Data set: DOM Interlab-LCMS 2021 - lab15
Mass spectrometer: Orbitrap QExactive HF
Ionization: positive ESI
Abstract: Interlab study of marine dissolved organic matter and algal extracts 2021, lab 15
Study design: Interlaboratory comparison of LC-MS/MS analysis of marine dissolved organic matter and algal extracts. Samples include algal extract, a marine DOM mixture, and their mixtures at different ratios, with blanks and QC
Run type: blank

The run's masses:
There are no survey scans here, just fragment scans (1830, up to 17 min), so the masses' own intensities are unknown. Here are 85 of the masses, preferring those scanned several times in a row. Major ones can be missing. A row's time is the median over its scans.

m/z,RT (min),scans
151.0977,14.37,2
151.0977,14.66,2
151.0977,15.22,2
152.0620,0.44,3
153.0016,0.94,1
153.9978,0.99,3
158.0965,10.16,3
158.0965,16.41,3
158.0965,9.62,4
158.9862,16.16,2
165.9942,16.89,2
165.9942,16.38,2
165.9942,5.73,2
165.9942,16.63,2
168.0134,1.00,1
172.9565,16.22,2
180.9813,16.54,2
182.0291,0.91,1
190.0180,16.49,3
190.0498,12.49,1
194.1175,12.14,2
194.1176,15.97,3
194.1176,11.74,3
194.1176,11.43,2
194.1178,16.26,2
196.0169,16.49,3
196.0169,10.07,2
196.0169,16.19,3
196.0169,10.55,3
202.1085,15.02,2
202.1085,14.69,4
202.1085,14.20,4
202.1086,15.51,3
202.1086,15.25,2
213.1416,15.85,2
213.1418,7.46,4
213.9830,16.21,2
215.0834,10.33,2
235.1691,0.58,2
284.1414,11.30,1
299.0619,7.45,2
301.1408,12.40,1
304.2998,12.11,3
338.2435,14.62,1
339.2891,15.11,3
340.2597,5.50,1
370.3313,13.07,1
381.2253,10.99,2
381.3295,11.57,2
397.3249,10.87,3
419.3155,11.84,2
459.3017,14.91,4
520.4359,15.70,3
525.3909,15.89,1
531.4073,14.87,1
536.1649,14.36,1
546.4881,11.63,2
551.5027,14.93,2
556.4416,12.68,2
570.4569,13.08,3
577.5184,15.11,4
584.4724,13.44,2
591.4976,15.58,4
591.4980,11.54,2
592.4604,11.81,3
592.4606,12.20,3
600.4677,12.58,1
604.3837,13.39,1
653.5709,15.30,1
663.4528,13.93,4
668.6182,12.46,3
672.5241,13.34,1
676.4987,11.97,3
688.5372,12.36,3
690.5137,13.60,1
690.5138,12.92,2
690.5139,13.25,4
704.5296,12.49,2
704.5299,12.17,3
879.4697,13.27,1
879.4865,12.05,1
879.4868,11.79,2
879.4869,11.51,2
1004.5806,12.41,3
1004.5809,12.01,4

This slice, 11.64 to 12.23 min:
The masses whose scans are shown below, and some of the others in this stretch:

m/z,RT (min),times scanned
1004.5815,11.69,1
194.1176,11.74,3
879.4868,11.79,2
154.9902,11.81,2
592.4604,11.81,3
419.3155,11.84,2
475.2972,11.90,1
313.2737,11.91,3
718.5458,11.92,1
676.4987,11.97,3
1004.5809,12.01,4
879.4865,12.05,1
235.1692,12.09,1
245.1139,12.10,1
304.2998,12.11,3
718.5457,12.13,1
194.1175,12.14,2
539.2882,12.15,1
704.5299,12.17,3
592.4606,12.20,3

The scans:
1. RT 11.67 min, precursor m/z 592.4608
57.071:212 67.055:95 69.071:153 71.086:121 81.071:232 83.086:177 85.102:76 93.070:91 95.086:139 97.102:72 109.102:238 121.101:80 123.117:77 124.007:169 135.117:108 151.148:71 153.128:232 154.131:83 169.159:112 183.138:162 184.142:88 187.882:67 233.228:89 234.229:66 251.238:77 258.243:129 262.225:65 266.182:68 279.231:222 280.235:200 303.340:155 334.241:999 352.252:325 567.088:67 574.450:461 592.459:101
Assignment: Tentative composition C32H66NO6S+. (p = 0.81).
Annotated peaks: 592.459: precursor; 574.450: C32H64NO5S+ (loss of H2O); 352.252: C17H38NO4S+; 334.241: C17H36NO3S+; 258.243: C15H32NO2+; 251.238: C17H31O+; 233.228: C17H29+; 183.138: C11H19O2+; 169.159: C11H21O+; 153.128: C10H17O+; 135.117: C10H15+; 124.007: C2H6NO3S+; 123.117: C9H15+; 121.101: C9H13+; 109.102: C8H13+; 97.102: C7H13+; 95.086: C7H11+; 93.070: C7H9+; 85.102: C6H13+; 83.086: C6H11+; 81.071: C6H9+; 71.086: C5H11+; 69.071: C5H9+; 67.055: C5H7+; 57.071: C4H9+

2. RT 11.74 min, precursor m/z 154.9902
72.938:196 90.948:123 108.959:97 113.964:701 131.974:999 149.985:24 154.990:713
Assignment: Reads as inorganic or metal-containing ion. (p = 0.80)

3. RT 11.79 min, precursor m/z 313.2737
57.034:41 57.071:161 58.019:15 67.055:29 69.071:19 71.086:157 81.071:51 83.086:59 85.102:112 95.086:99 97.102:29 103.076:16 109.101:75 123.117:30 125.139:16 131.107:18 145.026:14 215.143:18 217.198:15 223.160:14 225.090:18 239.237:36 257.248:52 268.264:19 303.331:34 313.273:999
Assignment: Probably MG 16:0, C19H38O4, as [M+H-H2O]+. (p = 0.82).
Annotated peaks: 313.273: precursor; 257.248: C16H33O2+ (loss of C3H4O); 239.237: C16H31O+ (loss of C3H6O2); 131.107: C7H15O2+; 123.117: C9H15+; 109.101: C8H13+; 103.076: C5H11O2+; 97.102: C7H13+; 95.086: C7H11+; 85.102: C6H13+; 83.086: C6H11+; 81.071: C6H9+; 71.086: C5H11+; 69.071: C5H9+; 67.055: C5H7+; 57.071: C4H9+; 57.034: C3H5O+

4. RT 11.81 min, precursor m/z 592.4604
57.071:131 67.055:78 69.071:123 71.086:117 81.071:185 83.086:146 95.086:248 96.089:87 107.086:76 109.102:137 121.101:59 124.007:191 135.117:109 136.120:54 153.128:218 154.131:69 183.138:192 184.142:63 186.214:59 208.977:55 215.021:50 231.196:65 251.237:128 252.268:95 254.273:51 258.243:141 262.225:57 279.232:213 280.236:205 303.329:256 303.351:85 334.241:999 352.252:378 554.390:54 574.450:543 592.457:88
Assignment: C32H66NO6S+; most likely C32H65NO6S as [M+H]+. No structure assigned. (p = 0.92). Likely class: Fatty Acyls.
Annotated peaks: 592.457: precursor; 574.450: C32H64NO5S+ (loss of H2O); 352.252: C17H38NO4S+; 334.241: C17H36NO3S+; 279.232: C18H31O2+; 258.243: C15H32NO2+; 251.237: C17H31O+; 231.196: C13H27O3+; 183.138: C11H19O2+; 153.128: C10H17O+; 135.117: C10H15+; 124.007: C2H6NO3S+; 121.101: C9H13+; 109.102: C8H13+; 107.086: C8H11+; 95.086: C7H11+; 83.086: C6H11+; 81.071: C6H9+; 71.086: C5H11+; 69.071: C5H9+; 67.055: C5H7+; 57.071: C4H9+
Candidates for C32H65NO6S [M+H]+, with the chance of each: 21% CC(C)CCCCCCCCCCCC(O)C(CS(=O)(=O)O)NC(=O)C(O)CCCCCCCCCCC(C)C; 12% CCCCCCCCCCCCCCC(O)C(CS(=O)(=O)O)NC(=O)C(O)CCCCCCCCCCCCC; 67% not listed

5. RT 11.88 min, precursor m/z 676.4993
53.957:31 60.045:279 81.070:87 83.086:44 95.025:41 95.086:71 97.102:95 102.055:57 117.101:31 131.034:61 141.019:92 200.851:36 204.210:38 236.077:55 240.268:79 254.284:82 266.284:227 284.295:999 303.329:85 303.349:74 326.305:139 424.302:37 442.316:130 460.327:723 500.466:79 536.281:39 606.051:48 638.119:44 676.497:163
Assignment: C36H70NO10+; most likely C36H69NO10 as [M+H]+. No structure assigned. (p = 0.73).
Annotated peaks: 676.497: precursor; 460.327: C24H46NO7+; 284.295: C18H38NO+; 266.284: C18H36N+; 236.077: C8H14NO7+; 141.019: C6H5O4+; 131.034: C5H7O4+; 102.055: C4H8NO2+; 97.102: C7H13+; 95.086: C7H11+; 83.086: C6H11+; 81.070: C6H9+; 60.045: C2H6NO+

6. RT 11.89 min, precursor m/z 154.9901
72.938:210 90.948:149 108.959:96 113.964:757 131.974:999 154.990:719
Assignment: Reads as inorganic or metal-containing ion. (p = 0.80)

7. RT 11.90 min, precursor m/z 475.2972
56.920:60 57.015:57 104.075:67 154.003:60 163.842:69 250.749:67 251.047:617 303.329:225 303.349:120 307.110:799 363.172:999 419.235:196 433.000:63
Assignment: [M+H]+ of C28H43O4P; best candidate, uncertain: bis(2,4-ditert-butylphenyl) hydrogen phosphate, CC(C)(C)c1ccc(OP(=O)(O)Oc2ccc(C(C)(C)C)cc2C(C)(C)C)c(C(C)(C)C)c1. (p = 0.57). Likely class: Organic phosphoric acids and derivatives.
Annotated peaks: 419.235: C24H36O4P+ (loss of C4H8); 363.172: C20H28O4P+; 307.110: C16H20O4P+; 251.047: C12H12O4P+
Candidates for C28H43O4P [M+H]+, with the chance of each: 57% bis(2,4-ditert-butylphenyl) hydrogen phosphate, CC(C)(C)c1ccc(OP(=O)(O)Oc2ccc(C(C)(C)C)cc2C(C)(C)C)c(C(C)(C)C)c1; 43% not listed

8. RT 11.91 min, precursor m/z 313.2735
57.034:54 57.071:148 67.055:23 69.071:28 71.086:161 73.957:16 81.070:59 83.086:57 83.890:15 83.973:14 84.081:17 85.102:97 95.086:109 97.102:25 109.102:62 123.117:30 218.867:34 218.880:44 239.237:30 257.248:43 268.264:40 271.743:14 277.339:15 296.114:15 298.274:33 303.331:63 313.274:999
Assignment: By mass alone: 123.117 C9H15+, 109.102 C8H13+, 97.102 C7H13+, 95.086 C7H11+, 85.102 C6H13+, 84.081 C5H10N+, 83.086 C6H11+, 81.070 C6H9+, 71.086 C5H11+, 69.071 C5H9+, 67.055 C5H7+, 57.071 C4H9+, 57.034 C3H5O+.

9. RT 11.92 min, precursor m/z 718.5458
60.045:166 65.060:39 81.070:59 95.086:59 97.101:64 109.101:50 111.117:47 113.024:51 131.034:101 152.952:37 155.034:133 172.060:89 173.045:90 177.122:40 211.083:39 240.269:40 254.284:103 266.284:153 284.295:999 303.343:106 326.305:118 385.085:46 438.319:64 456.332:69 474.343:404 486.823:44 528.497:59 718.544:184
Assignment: Tentative composition C39H76NO10+. (p = 0.53).
Annotated peaks: 718.544: precursor; 474.343: C25H48NO7+; 456.332: C25H46NO6+; 326.305: C20H40NO2+; 284.295: C18H38NO+; 266.284: C18H36N+; 173.045: C7H9O5+; 172.060: C7H10NO4+; 155.034: C7H7O4+; 131.034: C5H7O4+; 113.024: C5H5O3+; 111.117: C8H15+; 109.101: C8H13+; 97.101: C7H13+; 95.086: C7H11+; 81.070: C6H9+; 60.045: C2H6NO+

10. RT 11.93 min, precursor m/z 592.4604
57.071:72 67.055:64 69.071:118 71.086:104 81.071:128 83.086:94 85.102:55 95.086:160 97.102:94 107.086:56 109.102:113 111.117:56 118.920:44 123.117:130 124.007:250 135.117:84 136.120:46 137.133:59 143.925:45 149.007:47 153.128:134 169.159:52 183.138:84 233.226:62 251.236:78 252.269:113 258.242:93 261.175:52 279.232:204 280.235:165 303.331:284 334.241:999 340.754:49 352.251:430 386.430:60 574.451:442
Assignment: [M+H]+ of C32H65NO6S; a weak lead is CC(C)CCCCCCCCCCCC(O)C(CS(=O)(=O)O)NC(=O)C(O)CCCCCCCCCCC(C)C or something close to it. (p = 0.51). Likely class: Fatty Acyls.
Annotated peaks: 574.451: C32H64NO5S+ (loss of H2O); 352.251: C17H38NO4S+; 334.241: C17H36NO3S+; 279.232: C18H31O2+; 252.269: C17H34N+; 183.138: C11H19O2+; 169.159: C11H21O+; 153.128: C10H17O+; 137.133: C10H17+; 135.117: C10H15+; 124.007: C2H6NO3S+; 123.117: C9H15+; 111.117: C8H15+; 109.102: C8H13+; 107.086: C8H11+; 97.102: C7H13+; 95.086: C7H11+; 85.102: C6H13+; 83.086: C6H11+; 81.071: C6H9+; 71.086: C5H11+; 69.071: C5H9+; 67.055: C5H7+; 57.071: C4H9+
Candidates for C32H65NO6S [M+H]+, with the chance of each: 22% CC(C)CCCCCCCCCCCC(O)C(CS(=O)(=O)O)NC(=O)C(O)CCCCCCCCCCC(C)C; 12% CCCCCCCCCCCCCCC(O)C(CS(=O)(=O)O)NC(=O)C(O)CCCCCCCCCCCCC; 66% not listed

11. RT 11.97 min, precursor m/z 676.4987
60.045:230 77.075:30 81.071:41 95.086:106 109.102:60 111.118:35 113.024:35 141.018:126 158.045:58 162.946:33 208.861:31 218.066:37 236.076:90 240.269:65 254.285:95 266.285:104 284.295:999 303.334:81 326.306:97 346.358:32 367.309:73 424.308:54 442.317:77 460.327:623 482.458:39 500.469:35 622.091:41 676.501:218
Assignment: C36H70NO10+; most likely C36H69NO10 as [M+H]+. No structure assigned. (p = 0.74).
Annotated peaks: 676.501: precursor; 460.327: C24H46NO7+; 442.317: C24H44NO6+; 326.306: C20H40NO2+; 284.295: C18H38NO+; 266.285: C18H36N+; 254.285: C17H36N+; 240.269: C16H34N+; 236.076: C8H14NO7+; 158.045: C6H8NO4+; 141.018: C6H5O4+; 109.102: C8H13+; 95.086: C7H11+; 81.071: C6H9+; 60.045: C2H6NO+

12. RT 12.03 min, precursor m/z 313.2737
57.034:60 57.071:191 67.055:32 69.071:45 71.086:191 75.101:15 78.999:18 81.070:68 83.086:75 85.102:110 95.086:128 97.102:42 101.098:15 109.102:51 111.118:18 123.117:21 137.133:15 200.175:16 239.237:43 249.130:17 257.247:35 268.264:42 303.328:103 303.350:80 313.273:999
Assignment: Probably MG 16:0, C19H38O4, as [M+H-H2O]+. (p = 0.82).
Annotated peaks: 313.273: precursor; 239.237: C16H31O+ (loss of C3H6O2); 137.133: C10H17+; 123.117: C9H15+; 111.118: C8H15+; 109.102: C8H13+; 97.102: C7H13+; 95.086: C7H11+; 85.102: C6H13+; 83.086: C6H11+; 81.070: C6H9+; 71.086: C5H11+; 69.071: C5H9+; 67.055: C5H7+; 57.071: C4H9+; 57.034: C3H5O+

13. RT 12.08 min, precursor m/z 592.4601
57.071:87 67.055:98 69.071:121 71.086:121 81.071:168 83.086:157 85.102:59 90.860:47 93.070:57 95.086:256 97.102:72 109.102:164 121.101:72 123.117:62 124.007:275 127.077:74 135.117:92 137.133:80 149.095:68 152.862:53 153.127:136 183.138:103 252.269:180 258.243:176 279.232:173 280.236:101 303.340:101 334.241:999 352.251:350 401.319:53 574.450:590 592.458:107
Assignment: [M+H]+ of C32H65NO6S; a weak lead is CC(C)CCCCCCCCCCCC(O)C(CS(=O)(=O)O)NC(=O)C(O)CCCCCCCCCCC(C)C or something close to it. (p = 0.51). Likely class: Fatty Acyls.
Annotated peaks: 592.458: precursor; 574.450: C32H64NO5S+ (loss of H2O); 334.241: C17H36NO3S+; 279.232: C18H31O2+; 258.243: C15H32NO2+; 252.269: C17H34N+; 183.138: C11H19O2+; 153.127: C10H17O+; 137.133: C10H17+; 135.117: C10H15+; 127.077: C7H11O2+; 124.007: C2H6NO3S+; 123.117: C9H15+; 121.101: C9H13+; 109.102: C8H13+; 97.102: C7H13+; 95.086: C7H11+; 93.070: C7H9+; 85.102: C6H13+; 83.086: C6H11+; 81.071: C6H9+; 71.086: C5H11+; 69.071: C5H9+; 67.055: C5H7+; 57.071: C4H9+
Candidates for C32H65NO6S [M+H]+, with the chance of each: 22% CC(C)CCCCCCCCCCCC(O)C(CS(=O)(=O)O)NC(=O)C(O)CCCCCCCCCCC(C)C; 12% CCCCCCCCCCCCCCC(O)C(CS(=O)(=O)O)NC(=O)C(O)CCCCCCCCCCCCC; 66% not listed

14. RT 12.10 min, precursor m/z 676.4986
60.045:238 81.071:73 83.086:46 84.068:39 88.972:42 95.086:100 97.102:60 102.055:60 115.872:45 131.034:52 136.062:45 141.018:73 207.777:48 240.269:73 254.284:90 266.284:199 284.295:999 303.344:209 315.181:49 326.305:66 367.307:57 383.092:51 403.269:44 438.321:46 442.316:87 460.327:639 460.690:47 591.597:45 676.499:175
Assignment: C36H70NO10+; most likely C36H69NO10 as [M+H]+. No structure assigned. (p = 0.72).
Annotated peaks: 676.499: precursor; 403.269: C21H39O7+; 315.181: C16H27O6+; 284.295: C18H38NO+; 266.284: C18H36N+; 254.284: C17H36N+; 240.269: C16H34N+; 141.018: C6H5O4+; 131.034: C5H7O4+; 102.055: C4H8NO2+; 97.102: C7H13+; 95.086: C7H11+; 83.086: C6H11+; 81.071: C6H9+; 60.045: C2H6NO+

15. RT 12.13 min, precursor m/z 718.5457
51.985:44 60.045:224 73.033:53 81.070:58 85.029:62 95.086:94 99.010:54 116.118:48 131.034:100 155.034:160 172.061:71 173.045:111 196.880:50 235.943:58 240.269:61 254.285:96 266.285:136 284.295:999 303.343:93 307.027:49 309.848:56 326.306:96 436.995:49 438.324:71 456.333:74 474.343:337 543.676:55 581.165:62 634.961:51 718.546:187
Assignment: Tentative composition C39H76NO10+. (p = 0.53).
Annotated peaks: 718.546: precursor; 474.343: C25H48NO7+; 456.333: C25H46NO6+; 326.306: C20H40NO2+; 284.295: C18H38NO+; 266.285: C18H36N+; 254.285: C17H36N+; 240.269: C16H34N+; 173.045: C7H9O5+; 172.061: C7H10NO4+; 155.034: C7H7O4+; 131.034: C5H7O4+; 95.086: C7H11+; 85.029: C4H5O2+; 81.070: C6H9+; 60.045: C2H6NO+

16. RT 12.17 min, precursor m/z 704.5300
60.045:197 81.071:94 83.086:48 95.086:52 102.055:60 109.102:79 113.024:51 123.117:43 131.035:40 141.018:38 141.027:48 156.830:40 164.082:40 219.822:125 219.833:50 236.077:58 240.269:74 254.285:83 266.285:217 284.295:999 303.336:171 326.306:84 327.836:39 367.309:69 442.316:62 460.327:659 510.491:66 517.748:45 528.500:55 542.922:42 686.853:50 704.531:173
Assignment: [M+H]+ of C38H73NO10; a weak lead is Alpha-Galactouronosylceramide II, CCCCCCCCCCCCCCCC(O)C(COC1OC(C(=O)O)C(O)C(O)C1O)NC(=O)C(O)CCCCCCCCCCCC or something close to it. (p = 0.54).
Annotated peaks: 704.531: precursor; 528.500: C32H66NO4+; 510.491: C32H64NO3+; 460.327: C24H46NO7+; 442.316: C24H44NO6+; 326.306: C20H40NO2+; 284.295: C18H38NO+; 266.285: C18H36N+; 254.285: C17H36N+; 240.269: C16H34N+; 236.077: C8H14NO7+; 123.117: C9H15+; 113.024: C5H5O3+; 109.102: C8H13+; 102.055: C4H8NO2+; 95.086: C7H11+; 83.086: C6H11+; 81.071: C6H9+; 60.045: C2H6NO+

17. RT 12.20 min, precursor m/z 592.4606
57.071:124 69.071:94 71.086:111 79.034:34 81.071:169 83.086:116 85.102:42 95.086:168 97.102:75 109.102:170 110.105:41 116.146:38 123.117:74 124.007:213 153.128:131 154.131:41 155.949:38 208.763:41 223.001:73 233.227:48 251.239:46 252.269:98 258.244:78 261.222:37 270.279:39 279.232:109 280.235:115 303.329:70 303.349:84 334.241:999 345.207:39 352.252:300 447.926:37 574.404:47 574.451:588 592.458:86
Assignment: [M+H]+ of C32H65NO6S; a weak lead is CC(C)CCCCCCCCCCCC(O)C(CS(=O)(=O)O)NC(=O)C(O)CCCCCCCCCCC(C)C or something close to it. (p = 0.51). Likely class: Fatty Acyls.
Annotated peaks: 592.458: precursor; 574.451: C32H64NO5S+ (loss of H2O); 352.252: C17H38NO4S+; 334.241: C17H36NO3S+; 279.232: C18H31O2+; 258.244: C15H32NO2+; 252.269: C17H34N+; 251.239: C17H31O+; 233.227: C17H29+; 153.128: C10H17O+; 124.007: C2H6NO3S+; 123.117: C9H15+; 109.102: C8H13+; 97.102: C7H13+; 95.086: C7H11+; 85.102: C6H13+; 83.086: C6H11+; 81.071: C6H9+; 71.086: C5H11+; 69.071: C5H9+; 57.071: C4H9+
Candidates for C32H65NO6S [M+H]+, with the chance of each: 22% CC(C)CCCCCCCCCCCC(O)C(CS(=O)(=O)O)NC(=O)C(O)CCCCCCCCCCC(C)C; 12% CCCCCCCCCCCCCCC(O)C(CS(=O)(=O)O)NC(=O)C(O)CCCCCCCCCCCCC; 66% not listed

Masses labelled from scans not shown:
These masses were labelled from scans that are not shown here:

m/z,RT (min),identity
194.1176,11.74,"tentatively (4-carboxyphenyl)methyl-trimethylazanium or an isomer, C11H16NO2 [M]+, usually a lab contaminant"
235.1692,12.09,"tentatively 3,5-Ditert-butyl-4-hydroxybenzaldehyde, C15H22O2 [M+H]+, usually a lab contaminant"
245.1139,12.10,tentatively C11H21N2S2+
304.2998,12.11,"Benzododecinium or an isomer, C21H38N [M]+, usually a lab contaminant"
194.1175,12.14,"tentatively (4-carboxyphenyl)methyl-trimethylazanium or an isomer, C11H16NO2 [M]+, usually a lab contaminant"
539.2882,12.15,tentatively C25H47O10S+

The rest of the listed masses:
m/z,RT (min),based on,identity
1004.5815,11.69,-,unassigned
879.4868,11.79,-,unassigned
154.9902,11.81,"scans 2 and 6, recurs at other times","probably an inorganic or metal-containing ion (perhaps background, or a peak's tail)"
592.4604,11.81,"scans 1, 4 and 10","tentatively CC(C)CCCCCCCCCCCC(O)C(CS(=O)(=O)O)NC(=O)C(O)CCCCCCCCCCC(C)C or an isomer, C32H65NO6S [M+H]+"
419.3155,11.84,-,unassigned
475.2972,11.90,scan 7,"tentatively bis(2,4-ditert-butylphenyl) hydrogen phosphate, C28H43O4P [M+H]+, usually a lab contaminant"
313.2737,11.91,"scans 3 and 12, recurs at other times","likely MG 16:0, C19H38O4 [M+H-H2O]+ (perhaps background, or a peak's tail)"
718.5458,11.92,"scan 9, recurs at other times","tentatively C39H76NO10+ (perhaps background, or a peak's tail)"
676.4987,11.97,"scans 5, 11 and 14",probably C36H69NO10 [M+H]+
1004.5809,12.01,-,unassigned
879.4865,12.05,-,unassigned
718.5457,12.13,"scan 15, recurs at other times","tentatively C39H76NO10+ (perhaps background, or a peak's tail)"
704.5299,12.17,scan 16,"tentatively Alpha-Galactouronosylceramide II or an isomer, C38H73NO10 [M+H]+"
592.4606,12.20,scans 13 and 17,"tentatively CC(C)CCCCCCCCCCCC(O)C(CS(=O)(=O)O)NC(=O)C(O)CCCCCCCCCCC(C)C or an isomer, C32H65NO6S [M+H]+"